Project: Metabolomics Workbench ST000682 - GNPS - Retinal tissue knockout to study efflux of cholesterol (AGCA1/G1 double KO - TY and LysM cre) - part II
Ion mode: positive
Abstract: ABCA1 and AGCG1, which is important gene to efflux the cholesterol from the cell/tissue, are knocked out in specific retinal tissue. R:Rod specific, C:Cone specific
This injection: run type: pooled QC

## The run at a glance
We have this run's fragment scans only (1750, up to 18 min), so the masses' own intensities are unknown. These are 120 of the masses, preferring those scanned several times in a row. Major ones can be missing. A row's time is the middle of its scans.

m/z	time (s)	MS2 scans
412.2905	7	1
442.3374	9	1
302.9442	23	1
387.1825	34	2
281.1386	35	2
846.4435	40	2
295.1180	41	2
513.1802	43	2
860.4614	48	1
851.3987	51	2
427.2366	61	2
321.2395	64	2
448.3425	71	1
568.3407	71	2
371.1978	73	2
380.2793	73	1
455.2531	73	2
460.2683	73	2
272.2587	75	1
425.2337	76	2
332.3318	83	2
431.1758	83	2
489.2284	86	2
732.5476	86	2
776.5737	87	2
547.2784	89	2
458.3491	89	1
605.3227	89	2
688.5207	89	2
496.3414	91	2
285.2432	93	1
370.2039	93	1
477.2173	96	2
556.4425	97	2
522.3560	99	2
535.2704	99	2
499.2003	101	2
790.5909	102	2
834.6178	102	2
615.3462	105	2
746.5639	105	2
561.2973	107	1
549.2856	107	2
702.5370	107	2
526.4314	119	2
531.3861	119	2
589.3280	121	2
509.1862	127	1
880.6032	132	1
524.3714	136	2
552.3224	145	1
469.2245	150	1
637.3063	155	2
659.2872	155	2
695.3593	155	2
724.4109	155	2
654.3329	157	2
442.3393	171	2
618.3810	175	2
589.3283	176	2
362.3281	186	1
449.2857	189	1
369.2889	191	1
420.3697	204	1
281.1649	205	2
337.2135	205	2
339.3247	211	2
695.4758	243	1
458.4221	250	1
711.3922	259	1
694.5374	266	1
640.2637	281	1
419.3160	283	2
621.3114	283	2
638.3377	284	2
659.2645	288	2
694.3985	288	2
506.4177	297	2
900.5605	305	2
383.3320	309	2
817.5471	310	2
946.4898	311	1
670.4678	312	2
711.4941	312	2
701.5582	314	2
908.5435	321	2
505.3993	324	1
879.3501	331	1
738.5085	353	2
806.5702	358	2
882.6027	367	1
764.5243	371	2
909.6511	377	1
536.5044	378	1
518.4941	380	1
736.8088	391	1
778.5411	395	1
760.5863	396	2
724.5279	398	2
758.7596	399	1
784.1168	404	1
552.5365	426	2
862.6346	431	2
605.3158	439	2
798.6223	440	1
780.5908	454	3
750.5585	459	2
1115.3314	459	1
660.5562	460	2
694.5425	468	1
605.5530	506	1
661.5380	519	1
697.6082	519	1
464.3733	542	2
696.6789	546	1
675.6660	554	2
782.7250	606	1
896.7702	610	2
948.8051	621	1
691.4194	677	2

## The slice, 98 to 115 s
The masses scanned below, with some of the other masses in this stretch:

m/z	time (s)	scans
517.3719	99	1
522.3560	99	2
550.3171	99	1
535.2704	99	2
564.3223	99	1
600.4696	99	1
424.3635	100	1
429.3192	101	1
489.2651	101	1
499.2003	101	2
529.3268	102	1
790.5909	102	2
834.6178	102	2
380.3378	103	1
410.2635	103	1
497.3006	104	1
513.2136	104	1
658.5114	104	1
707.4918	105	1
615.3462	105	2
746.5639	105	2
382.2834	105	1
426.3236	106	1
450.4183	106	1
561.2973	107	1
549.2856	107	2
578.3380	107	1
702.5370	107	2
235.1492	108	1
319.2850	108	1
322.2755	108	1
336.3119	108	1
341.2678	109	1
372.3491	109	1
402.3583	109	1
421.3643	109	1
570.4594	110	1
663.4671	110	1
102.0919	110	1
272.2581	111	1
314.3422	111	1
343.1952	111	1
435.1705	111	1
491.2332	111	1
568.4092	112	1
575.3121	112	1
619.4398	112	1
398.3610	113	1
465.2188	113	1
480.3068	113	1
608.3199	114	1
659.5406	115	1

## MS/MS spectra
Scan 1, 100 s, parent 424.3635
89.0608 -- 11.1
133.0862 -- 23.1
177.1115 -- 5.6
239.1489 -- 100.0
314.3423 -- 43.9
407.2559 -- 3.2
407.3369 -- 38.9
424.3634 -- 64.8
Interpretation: Composition C22H50NO6+; not identified further. Estimated probability 0.99. Class: Organooxygen compounds.
Peaks: 424.3634 precursor | 407.3369 C22H47O6+ (NH3 lost) | 314.3423 C20H44NO+ | 239.1489 C10H23O6+

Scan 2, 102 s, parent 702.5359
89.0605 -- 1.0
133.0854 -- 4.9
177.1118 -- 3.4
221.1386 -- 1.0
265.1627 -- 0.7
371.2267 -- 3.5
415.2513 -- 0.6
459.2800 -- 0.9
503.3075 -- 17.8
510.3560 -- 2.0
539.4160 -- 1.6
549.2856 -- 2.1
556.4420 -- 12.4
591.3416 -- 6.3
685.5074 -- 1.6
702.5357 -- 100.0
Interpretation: Ion formula probably C35H76NO12+. Estimated probability 0.69.
Peaks: 702.5357 precursor | 685.5074 C35H73O12+ (NH3 lost) | 539.4160 C28H59O9+ | 503.3075 C22H47O12+ | 459.2800 C20H43O11+ | 371.2267 C16H35O9+ | 221.1386 C10H21O5+ | 177.1118 C8H17O4+ | 133.0854 C6H13O3+ | 89.0605 C4H9O2+
Chance of each structure for C35H72O12 [M+NH4]+: CCCCCCCCCCCCCOCCOCCOCCOCCOCCOCCOCCOCCOCCOCCOCCO (0.39) | something else (0.61)

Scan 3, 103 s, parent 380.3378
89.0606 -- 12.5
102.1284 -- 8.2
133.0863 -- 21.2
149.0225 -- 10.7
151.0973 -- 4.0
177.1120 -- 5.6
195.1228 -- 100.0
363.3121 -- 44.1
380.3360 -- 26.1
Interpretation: [M+NH4]+ of C20H42O5; probably 3,6,9,12-Tetraoxatetracosan-1-ol, CCCCCCCCCCCCOCCOCCOCCOCCO or a near isomer. Estimated probability 0.79. Class: Organooxygen compounds.
Peaks: 380.3360 precursor | 363.3121 C20H43O5+ (NH3 lost) | 195.1228 C8H19O5+

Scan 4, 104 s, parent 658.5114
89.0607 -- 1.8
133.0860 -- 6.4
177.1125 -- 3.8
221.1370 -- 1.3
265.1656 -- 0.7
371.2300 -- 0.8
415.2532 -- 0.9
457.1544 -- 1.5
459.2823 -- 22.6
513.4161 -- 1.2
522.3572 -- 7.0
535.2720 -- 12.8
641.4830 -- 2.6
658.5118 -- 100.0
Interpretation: Ion formula probably C33H72NO11+. This scan alone may not settle the call. Estimated probability 0.70.
Peaks: 658.5118 precursor | 641.4830 C33H69O11+ (NH3 lost) | 513.4161 C30H57O6+ | 459.2823 C20H43O11+ | 415.2532 C18H39O10+ | 221.1370 C10H21O5+ | 177.1125 C8H17O4+ | 133.0860 C6H13O3+
Chance of each structure for C33H68O11 [M+NH4]+: CCCCCCCCCCCC(C)OCCOCCOCCOCCOCCOCCOCCOCCOCCOCCO (0.18) | C13-Alcohol-10-ethoxylate, CCCCCCCCCCCCCOCCOCCOCCOCCOCCOCCOCCOCCOCCOCCO (0.07) | something else (0.75)

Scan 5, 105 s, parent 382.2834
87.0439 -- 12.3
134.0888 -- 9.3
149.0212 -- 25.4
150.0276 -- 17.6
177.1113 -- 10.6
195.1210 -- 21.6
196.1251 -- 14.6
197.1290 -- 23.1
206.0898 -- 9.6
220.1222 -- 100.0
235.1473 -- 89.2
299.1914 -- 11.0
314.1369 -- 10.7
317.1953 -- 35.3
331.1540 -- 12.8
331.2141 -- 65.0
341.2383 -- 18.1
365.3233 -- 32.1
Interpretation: By mass alone: 87.0439 C4H7O2+.

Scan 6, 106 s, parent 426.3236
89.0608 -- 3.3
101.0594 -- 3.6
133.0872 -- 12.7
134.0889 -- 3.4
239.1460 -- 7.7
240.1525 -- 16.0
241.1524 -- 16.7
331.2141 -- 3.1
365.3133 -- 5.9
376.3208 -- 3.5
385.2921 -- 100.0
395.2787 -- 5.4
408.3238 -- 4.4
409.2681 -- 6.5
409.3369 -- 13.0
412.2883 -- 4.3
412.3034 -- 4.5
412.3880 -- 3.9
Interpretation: Ranked ion formulas (unconfirmed): C24H44NO5+, score 0.18.

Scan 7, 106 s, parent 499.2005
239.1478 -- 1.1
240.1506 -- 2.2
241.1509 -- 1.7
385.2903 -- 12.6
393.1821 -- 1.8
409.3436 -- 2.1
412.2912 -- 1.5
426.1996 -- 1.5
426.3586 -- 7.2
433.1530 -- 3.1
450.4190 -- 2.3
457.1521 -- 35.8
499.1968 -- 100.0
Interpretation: Ion formula probably C22H38NaO7P2+. This ion alone may not settle the call. Estimated probability 0.67.
Peaks: 499.1968 precursor | 457.1521 C19H32NaO7P2+ (C3H6 lost)

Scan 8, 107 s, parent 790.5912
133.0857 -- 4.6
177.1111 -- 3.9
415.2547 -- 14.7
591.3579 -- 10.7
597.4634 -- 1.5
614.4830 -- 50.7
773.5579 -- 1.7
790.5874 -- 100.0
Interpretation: Ion formula probably C39H84NO14+. This spectrum alone may not be enough to confirm it.

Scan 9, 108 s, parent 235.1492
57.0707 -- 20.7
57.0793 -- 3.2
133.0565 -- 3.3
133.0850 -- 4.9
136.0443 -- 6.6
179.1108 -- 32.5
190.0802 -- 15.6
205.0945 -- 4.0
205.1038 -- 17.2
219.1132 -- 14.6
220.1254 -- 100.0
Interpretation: Ion formula probably C18H19+. May be an in-source fragment. Estimated probability 0.80.
Peaks: 220.1254 C17H16+• | 57.0707 C4H9+

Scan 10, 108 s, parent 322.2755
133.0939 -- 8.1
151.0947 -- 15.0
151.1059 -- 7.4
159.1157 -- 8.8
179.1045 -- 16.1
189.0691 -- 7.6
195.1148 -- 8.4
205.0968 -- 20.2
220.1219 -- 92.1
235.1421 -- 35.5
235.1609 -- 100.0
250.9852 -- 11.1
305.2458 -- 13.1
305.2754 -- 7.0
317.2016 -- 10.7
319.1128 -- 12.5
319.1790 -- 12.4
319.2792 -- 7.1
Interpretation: Ion formula probably C20H36NO2+. Much of the strong signal is not assigned to this ion.

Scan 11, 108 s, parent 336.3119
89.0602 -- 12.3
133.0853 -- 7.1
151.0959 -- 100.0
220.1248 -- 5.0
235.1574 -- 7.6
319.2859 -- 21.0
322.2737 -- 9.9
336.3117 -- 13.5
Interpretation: Tentatively Triethylene Glycol Monododecyl Ether, CCCCCCCCCCCCOCCOCCOCCO or a related isomer (C18H38O4, [M+NH4]+). Estimated probability 0.66. Class: Organooxygen compounds. This scan alone may not settle the call.
Peaks: 336.3117 precursor | 319.2859 C18H39O4+ (NH3 lost) | 151.0959 C6H15O4+

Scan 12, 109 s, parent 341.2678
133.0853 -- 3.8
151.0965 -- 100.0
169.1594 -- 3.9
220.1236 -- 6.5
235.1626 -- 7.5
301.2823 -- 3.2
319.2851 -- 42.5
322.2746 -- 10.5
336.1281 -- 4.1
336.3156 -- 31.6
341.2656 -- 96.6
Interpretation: Appears at about the same time as scan 11, and the two masses fit one molecule, C18H38O4, as [M+NH4]+ there and [M+Na]+ here. Tentatively Triethylene Glycol Monododecyl Ether, CCCCCCCCCCCCOCCOCCOCCO or a related isomer (C18H38O4, [M+Na]+). This ion alone may not settle the call. Estimated probability 0.51.
Peaks: 341.2656 precursor | 151.0965 C6H15O4+

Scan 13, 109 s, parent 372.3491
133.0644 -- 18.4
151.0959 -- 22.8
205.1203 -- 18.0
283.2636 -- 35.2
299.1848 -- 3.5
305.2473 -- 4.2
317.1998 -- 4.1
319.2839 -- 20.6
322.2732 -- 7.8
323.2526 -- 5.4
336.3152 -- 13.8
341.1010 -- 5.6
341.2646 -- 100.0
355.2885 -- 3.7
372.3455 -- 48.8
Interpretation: Ion formula probably C22H46NO3+. This scan alone may not settle the call. Much of the strong signal is not assigned to this ion.

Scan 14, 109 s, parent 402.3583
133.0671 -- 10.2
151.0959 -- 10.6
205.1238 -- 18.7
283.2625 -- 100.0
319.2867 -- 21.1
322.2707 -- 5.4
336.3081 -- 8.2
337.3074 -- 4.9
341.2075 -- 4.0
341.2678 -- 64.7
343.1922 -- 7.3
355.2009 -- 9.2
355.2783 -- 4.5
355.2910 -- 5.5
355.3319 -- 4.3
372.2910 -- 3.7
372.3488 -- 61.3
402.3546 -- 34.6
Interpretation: Ion formula probably C23H48NO4+. Estimated probability 0.59.
Peaks: 402.3546 precursor | 372.3488 C22H46NO3+ (CH2O lost) | 319.2867 C21H37NO+• | 283.2625 C18H35O2+ | 151.0959 C6H15O4+

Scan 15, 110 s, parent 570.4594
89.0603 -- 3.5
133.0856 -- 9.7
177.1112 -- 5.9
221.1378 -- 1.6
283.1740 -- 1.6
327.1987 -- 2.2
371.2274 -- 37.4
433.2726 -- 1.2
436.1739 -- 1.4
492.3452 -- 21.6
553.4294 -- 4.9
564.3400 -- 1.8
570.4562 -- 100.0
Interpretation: Ion C29H64NO9+, likely [M+NH4]+ of C29H60O9; structure open. Estimated probability 0.92.
Peaks: 570.4562 precursor | 553.4294 C29H61O9+ (NH3 lost) | 371.2274 C16H35O9+ | 283.1740 C12H27O7+ | 221.1378 C10H21O5+ | 177.1112 C8H17O4+ | 133.0856 C6H13O3+ | 89.0603 C4H9O2+
Chance of each structure for C29H60O9 [M+NH4]+: CCCCCCCCCCCC(C)OCCOCCOCCOCCOCCOCCOCCOCCO (0.23) | CCCCCCCCCCCCCOCCOCCOCCOCCOCCOCCOCCOCCO (0.06) | CCCCCCC(CCCCCC)OCCOCCOCCOCCOCCOCCOCCOCCO (in silico) (0.03) | something else (0.68)

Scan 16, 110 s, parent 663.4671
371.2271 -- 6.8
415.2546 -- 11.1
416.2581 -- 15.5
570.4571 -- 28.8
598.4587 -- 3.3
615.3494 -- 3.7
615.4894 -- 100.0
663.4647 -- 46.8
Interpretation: Ion formula probably C33H68NaO11+. This ion alone may not settle the call. Much of the strong signal is not assigned to this ion.

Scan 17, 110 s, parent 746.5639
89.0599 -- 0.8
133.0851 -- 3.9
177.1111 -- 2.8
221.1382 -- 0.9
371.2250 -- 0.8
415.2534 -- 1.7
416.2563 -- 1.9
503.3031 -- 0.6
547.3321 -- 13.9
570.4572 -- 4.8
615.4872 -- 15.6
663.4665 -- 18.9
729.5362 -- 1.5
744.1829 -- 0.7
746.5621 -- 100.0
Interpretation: Ion formula probably C37H80NO13+.

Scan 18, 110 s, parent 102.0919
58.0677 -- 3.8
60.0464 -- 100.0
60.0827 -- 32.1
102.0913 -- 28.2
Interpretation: Ion formula probably C5H12NO+. Much of the strong signal is not assigned to this ion.

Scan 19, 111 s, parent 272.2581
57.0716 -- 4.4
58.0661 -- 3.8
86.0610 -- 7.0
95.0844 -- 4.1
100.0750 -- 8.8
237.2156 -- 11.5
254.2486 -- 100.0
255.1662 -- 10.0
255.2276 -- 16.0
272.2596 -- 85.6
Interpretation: Ion C16H34NO2+, likely [M+H]+ of C16H33NO2; structure open. This scan alone may not settle the call. Estimated probability 0.79.
Peaks: 272.2596 precursor | 254.2486 C16H32NO+ (H2O lost) | 100.0750 C5H10NO+ | 95.0844 C7H11+

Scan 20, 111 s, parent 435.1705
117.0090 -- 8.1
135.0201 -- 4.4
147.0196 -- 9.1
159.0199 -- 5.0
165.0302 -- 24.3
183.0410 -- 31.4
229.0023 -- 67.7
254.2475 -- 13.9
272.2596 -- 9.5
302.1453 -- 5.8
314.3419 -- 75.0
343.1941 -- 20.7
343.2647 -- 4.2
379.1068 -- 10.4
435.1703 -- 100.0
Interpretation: Ion C19H33O7P2+, likely [M+H]+ of C19H32O7P2; structure open. This scan alone may not settle the call. Estimated probability 0.75.
Peaks: 435.1703 precursor | 379.1068 C15H25O7P2+ (C4H8 lost) | 229.0023 C5H11O6P2+ | 165.0302 C5H10O4P+ | 159.0199 C6H8O3P+ | 147.0196 C5H8O3P+ | 135.0201 C4H8O3P+
Chance of each structure for C19H32O7P2 [M+H]+: CC(C)(C)c1ccc(OP2OCC(CO)(COP(O)O)CO2)c(C(C)(C)C)c1 (in silico) (0.13) | something else (0.87)

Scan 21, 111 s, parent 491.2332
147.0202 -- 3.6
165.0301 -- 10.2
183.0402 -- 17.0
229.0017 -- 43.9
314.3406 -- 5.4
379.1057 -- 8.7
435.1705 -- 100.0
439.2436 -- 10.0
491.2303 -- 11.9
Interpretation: Ion formula probably C23H41O7P2+. Estimated probability 0.59. Class: Benzene and substituted derivatives.
Peaks: 491.2303 precursor | 435.1705 C19H33O7P2+ (C4H8 lost) | 379.1057 C15H25O7P2+ | 229.0017 C5H11O6P2+ | 165.0301 C5H10O4P+

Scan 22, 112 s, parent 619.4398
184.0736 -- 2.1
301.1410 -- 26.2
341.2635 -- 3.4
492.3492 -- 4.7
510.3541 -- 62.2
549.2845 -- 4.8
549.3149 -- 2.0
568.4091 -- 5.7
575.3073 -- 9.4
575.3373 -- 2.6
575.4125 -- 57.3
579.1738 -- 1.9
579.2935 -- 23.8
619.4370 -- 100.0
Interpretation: Ion formula probably C31H64NaO10+. This ion alone may not settle the call.

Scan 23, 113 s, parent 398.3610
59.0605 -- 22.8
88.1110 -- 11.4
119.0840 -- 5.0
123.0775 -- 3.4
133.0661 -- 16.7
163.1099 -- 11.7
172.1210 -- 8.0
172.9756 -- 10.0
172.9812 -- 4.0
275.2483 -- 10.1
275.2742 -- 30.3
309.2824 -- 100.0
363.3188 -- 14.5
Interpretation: By mass alone: 88.1110 C5H14N+, 59.0605 C2H7N2+.

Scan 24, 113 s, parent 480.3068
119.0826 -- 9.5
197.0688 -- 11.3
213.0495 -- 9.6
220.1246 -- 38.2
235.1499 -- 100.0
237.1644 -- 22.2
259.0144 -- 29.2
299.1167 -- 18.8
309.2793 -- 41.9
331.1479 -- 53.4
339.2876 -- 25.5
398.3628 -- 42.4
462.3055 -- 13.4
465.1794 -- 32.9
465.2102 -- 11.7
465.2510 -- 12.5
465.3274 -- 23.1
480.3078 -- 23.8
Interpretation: Ion formula probably C23H47NO7P+. This scan alone may not settle the call.

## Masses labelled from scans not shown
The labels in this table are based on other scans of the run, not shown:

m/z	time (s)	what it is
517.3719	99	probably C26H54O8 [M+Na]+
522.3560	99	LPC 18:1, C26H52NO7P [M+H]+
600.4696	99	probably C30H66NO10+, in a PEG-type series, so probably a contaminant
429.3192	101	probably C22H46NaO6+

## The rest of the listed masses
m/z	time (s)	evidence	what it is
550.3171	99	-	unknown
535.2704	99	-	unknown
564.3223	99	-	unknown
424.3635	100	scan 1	C22H50NO6+, in a PEG-type series, so probably a contaminant
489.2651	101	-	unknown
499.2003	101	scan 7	tentatively C22H38NaO7P2+
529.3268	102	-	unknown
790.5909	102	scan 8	tentatively C39H84NO14+
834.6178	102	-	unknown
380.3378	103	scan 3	likely 3,6,9,12-Tetraoxatetracosan-1-ol or an isomer, C20H42O5 [M+NH4]+, usually a lab contaminant
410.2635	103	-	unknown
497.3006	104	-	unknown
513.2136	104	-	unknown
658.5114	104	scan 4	tentatively C33H72NO11+
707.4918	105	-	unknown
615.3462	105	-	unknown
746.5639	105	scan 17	tentatively C37H80NO13+
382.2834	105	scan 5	unknown
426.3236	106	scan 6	unknown
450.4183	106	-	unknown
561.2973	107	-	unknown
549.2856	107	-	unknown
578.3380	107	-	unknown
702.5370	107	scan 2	tentatively C35H76NO12+
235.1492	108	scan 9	tentatively C18H19+
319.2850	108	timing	probably [M+H]+ of the molecule that gives 336.3119 (tentatively Triethylene Glycol Monododecyl Ether or an isomer), usually a lab contaminant
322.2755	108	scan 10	tentatively C20H36NO2+ (the spectrum may be mixed)
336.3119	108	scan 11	tentatively Triethylene Glycol Monododecyl Ether or an isomer, C18H38O4 [M+NH4]+, usually a lab contaminant
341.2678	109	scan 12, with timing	probably [M+Na]+ of the molecule that gives 336.3119 (tentatively Triethylene Glycol Monododecyl Ether or an isomer), usually a lab contaminant
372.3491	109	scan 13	tentatively C22H46NO3+ (the spectrum may be mixed)
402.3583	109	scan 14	tentatively C23H48NO4+
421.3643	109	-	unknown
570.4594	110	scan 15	probably C29H60O9 [M+NH4]+, in a PEG-type series, so probably a contaminant
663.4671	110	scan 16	tentatively C33H68NaO11+ (the spectrum may be mixed)
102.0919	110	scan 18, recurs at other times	tentatively C5H12NO+ (the spectrum may be mixed) (perhaps background, or a peak's tail)
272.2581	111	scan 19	probably C16H33NO2 [M+H]+
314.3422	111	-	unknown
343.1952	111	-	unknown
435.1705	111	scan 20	probably C19H32O7P2 [M+H]+
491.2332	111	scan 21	tentatively C23H41O7P2+
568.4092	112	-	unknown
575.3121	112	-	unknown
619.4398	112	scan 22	tentatively C31H64NaO10+
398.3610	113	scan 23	unknown
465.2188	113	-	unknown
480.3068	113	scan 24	tentatively C23H47NO7P+
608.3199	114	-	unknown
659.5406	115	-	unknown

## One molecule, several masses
- At 108 s, 3 masses probably come from one molecule, tentatively Triethylene Glycol Monododecyl Ether or an isomer (C18H38O4), usually a lab contaminant: 336.3119 [M+NH4]+, 319.2850 [M+H]+ and 341.2678 [M+Na]+.